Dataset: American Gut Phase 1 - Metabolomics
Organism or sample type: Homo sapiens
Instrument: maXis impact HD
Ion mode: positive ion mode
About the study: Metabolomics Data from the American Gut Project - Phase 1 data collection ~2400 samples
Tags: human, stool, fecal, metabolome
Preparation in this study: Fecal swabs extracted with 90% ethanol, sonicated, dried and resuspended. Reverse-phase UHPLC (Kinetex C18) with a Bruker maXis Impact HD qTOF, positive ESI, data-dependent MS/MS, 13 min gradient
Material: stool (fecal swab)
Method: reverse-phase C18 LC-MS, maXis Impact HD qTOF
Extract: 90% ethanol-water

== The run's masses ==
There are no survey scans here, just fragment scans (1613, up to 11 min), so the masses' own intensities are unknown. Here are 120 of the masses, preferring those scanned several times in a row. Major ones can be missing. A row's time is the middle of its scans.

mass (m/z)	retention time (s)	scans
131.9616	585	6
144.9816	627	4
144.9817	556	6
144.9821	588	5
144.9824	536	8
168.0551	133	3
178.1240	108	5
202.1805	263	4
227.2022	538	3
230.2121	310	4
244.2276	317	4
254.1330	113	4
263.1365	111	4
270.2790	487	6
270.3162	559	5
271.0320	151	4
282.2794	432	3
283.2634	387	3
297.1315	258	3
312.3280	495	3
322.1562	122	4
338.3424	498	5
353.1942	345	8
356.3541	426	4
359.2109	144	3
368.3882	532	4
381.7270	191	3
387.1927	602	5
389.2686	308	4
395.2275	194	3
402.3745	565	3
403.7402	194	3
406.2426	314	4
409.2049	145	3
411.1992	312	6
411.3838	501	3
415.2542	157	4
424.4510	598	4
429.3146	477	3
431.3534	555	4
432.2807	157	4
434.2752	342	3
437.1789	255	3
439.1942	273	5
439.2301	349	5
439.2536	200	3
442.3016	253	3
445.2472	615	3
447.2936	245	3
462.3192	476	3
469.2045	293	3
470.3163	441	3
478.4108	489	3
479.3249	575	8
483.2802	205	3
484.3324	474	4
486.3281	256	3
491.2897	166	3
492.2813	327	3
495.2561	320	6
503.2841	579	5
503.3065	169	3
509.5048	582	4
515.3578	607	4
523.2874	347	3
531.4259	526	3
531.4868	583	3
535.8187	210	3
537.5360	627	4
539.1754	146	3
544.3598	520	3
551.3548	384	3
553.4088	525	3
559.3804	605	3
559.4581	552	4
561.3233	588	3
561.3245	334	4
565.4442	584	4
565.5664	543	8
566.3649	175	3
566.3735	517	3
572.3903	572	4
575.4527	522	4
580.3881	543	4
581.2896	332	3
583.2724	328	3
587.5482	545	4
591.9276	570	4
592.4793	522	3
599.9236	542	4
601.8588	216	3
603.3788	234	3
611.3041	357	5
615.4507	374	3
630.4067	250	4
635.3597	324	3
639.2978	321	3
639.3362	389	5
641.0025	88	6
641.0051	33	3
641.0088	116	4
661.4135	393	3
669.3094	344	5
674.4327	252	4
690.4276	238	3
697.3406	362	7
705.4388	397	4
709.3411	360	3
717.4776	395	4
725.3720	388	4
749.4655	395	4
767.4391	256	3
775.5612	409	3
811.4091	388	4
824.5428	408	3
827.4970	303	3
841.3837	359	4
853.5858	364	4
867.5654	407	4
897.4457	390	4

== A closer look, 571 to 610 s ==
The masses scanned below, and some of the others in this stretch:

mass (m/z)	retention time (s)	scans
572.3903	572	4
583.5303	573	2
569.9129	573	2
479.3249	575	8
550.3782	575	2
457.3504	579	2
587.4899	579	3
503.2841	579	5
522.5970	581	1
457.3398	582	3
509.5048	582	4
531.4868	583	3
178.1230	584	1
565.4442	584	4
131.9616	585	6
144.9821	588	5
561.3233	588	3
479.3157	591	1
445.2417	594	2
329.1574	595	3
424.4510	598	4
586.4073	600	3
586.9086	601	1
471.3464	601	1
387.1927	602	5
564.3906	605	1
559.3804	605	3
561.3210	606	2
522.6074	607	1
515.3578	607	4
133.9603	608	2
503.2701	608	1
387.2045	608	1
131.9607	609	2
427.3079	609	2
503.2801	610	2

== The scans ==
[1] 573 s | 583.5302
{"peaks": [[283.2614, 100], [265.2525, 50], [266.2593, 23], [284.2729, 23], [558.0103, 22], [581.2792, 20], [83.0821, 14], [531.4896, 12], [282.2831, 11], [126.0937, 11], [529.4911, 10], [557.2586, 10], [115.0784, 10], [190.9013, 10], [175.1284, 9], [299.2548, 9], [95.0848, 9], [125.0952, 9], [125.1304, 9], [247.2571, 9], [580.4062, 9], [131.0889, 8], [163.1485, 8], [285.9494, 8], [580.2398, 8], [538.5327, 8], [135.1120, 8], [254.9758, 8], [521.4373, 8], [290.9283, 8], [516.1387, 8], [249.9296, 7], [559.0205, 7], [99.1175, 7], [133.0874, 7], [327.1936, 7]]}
Composition C36H71O5+; not identified further.
Chance of each structure for C36H70O5 [M+H]+: 2-(2-hexadecanoyloxyethoxy)ethyl hexadecanoate, CCCCCCCCCCCCCCCC(=O)OCCOCCOC(=O)CCCCCCCCCCCCCCC, p=13%; 12-(12-hydroxyoctadecanoyloxy)octadecanoic acid, CCCCCCC(O)CCCCCCCCCCC(=O)OC(CCCCCC)CCCCCCCCCCC(=O)O, p=6%; 17-(17-carboxyheptadecan-2-yloxy)octadecanoic acid, CC(CCCCCCCCCCCCCCCC(=O)O)OC(C)CCCCCCCCCCCCCCCC(=O)O, p=4%; 12-(7-hydroxyoctadecanoyloxy)octadecanoic acid, CCCCCCCCCCCC(O)CCCCCC(=O)OC(CCCCCC)CCCCCCCCCCC(=O)O, p=3%; other, p=74%
Peaks: m/z 95.0848 C7H11+; m/z 99.1175 C7H15+; m/z 125.0952 C8H13O+; m/z 163.1485 C12H19+; m/z 265.2525 C18H33O+; m/z 283.2614 C18H35O2+

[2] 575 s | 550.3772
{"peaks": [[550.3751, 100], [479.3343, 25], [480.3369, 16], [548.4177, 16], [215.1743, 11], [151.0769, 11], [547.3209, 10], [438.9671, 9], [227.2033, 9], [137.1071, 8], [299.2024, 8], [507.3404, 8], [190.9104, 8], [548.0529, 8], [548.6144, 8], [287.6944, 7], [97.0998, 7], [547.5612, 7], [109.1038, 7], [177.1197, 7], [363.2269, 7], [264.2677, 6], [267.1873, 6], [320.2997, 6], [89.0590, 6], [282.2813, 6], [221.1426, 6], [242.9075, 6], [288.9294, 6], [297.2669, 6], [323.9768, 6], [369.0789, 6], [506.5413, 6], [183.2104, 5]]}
Small ions: 137.1071 C8H13N2+, 89.0590 C4H9O2+. Commonly read as 89.0590 (polyethylene glycol unit), though other structures fit. Formula: undetermined. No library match.

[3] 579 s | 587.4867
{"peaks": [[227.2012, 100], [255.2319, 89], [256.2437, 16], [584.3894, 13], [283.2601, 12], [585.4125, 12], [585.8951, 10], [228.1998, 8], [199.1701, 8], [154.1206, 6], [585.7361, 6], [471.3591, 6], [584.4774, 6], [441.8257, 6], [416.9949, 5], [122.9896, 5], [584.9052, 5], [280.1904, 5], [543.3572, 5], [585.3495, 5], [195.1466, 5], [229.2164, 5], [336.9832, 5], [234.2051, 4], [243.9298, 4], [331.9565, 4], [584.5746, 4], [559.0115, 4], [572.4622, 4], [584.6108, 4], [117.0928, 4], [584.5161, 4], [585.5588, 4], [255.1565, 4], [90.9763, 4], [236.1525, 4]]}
Best ion formula, uncertain: C34H67O7+.
Peaks: m/z 199.1701 C12H23O2+; m/z 227.2012 C14H27O2+; m/z 229.2164 C14H29O2+; m/z 255.2319 C16H31O2+

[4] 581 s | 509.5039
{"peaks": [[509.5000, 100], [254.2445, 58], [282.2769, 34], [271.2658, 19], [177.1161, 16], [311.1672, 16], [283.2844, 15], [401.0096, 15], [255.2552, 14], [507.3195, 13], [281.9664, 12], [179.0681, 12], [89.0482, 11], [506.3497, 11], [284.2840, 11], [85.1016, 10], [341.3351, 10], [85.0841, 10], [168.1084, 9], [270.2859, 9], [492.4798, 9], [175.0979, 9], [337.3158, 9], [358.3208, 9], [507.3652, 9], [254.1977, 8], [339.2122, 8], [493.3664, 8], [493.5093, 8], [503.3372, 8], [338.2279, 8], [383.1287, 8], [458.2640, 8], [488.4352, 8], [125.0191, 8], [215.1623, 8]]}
Best ion formula, uncertain: C32H65N2O2+. A better scan would help confirm this.

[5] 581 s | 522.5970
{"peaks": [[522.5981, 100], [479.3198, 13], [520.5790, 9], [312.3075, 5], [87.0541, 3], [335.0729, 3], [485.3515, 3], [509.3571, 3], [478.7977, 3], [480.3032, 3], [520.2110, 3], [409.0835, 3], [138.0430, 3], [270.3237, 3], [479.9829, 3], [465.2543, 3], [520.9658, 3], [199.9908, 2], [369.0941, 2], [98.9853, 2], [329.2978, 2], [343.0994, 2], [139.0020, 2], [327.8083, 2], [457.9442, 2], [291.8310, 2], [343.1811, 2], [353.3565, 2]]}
Best ion formula, uncertain: C36H76N+.

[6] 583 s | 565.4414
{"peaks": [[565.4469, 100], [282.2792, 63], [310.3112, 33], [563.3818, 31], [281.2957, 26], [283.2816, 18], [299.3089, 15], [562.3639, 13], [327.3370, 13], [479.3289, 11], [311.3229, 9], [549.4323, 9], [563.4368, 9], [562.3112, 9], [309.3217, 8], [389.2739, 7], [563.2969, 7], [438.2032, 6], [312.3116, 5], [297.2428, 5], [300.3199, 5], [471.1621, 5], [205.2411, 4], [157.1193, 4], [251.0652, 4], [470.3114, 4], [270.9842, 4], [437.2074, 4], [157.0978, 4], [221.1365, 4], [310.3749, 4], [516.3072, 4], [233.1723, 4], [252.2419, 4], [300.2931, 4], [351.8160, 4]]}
Best ion formula, uncertain: C32H62NaO6+. Another ion of the same compound would help confirm this. Some main peaks are unassigned, so the spectrum may be mixed.

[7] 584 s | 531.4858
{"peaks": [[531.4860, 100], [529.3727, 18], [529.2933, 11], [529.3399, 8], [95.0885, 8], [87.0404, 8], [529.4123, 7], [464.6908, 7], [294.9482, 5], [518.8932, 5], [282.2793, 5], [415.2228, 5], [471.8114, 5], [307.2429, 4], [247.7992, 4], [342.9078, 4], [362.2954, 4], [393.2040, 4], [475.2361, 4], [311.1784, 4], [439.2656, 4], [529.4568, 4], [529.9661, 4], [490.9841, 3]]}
Best ion formula, uncertain: C32H64N2NaO2+. Another ion of the same compound would help confirm this.

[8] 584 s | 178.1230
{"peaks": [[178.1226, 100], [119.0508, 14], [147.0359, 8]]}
Composition C11H16NO+; not identified further. A better scan would help confirm this.

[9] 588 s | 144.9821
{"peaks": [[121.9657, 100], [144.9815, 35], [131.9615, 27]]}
Reads as inorganic or metal-containing ion.

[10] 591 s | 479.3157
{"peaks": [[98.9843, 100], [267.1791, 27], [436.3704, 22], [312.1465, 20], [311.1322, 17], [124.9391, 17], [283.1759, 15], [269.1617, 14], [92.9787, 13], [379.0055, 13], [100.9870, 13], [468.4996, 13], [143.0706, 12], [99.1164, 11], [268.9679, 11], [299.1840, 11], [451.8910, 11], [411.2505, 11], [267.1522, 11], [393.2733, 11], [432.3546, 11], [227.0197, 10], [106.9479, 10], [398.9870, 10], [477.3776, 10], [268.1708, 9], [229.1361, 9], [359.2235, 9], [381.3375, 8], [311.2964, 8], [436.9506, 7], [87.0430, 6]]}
Precursor loses C5H8 to 411.2505. Small ions: 143.0706 C7H11O3+, 99.1164 C7H15+, 87.0430 C4H7O2+. Formula: undetermined. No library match.

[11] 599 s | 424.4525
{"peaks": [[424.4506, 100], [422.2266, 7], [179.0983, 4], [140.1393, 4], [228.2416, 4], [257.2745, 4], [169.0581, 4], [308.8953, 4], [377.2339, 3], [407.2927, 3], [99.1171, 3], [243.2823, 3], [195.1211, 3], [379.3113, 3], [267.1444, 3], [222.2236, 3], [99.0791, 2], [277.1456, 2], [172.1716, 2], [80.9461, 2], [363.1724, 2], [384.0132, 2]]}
Best ion formula, uncertain: C28H58NO+. A better scan would help confirm this.

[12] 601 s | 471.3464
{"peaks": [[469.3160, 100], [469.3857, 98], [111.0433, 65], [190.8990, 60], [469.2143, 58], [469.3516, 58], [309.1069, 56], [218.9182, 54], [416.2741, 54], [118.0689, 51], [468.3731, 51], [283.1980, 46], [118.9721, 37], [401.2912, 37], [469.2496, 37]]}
Best ion formula, uncertain: C30H47O4+. A better scan would help confirm this.

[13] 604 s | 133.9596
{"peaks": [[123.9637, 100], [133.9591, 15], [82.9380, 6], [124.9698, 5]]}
Reads as inorganic or metal-containing ion. A better scan would help confirm this.

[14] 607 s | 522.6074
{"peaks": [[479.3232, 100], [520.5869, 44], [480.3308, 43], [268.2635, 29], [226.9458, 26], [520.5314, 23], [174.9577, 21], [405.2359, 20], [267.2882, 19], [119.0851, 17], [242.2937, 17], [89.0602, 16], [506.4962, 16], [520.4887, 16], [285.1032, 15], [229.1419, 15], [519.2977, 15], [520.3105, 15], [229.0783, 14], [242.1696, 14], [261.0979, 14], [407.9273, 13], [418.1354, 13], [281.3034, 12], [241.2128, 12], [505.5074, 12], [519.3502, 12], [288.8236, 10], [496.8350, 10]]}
Small ions: 119.0851 C9H11+, 89.0602 C4H9O2+. Commonly read as 89.0602 (polyethylene glycol unit), though other structures fit. Formula: undetermined. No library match.

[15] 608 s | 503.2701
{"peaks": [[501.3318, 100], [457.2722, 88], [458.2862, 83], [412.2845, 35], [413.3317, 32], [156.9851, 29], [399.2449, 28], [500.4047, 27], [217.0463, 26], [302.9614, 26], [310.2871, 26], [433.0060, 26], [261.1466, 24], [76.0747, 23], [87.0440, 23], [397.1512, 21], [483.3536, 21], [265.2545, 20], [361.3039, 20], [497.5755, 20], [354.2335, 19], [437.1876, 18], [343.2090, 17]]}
Small ions: 87.0440 C4H7O2+, 76.0747 C3H10NO+. Formula: undetermined. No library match.

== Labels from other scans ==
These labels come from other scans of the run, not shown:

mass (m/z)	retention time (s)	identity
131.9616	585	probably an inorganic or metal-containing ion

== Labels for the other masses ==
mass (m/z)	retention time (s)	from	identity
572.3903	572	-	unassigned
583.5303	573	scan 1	C36H71O5+
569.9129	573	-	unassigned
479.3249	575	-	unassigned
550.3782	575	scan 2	unassigned
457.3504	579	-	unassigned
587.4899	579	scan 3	tentatively C34H67O7+
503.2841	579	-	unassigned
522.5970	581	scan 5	tentatively C36H76N+
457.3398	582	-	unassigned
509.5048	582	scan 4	tentatively C32H65N2O2+
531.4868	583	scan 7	tentatively C32H64N2NaO2+
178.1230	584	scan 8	probably C11H16NO+
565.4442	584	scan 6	tentatively C32H62NaO6+ (the spectrum may be mixed)
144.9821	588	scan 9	probably an inorganic or metal-containing ion
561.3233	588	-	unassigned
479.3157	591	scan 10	unassigned
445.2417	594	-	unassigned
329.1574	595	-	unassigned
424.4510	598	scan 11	tentatively C28H58NO+
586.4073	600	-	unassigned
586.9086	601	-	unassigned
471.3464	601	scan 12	tentatively C30H47O4+
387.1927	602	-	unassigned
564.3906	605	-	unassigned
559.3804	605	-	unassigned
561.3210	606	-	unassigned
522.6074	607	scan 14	unassigned
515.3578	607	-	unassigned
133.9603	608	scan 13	probably an inorganic or metal-containing ion
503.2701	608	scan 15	unassigned
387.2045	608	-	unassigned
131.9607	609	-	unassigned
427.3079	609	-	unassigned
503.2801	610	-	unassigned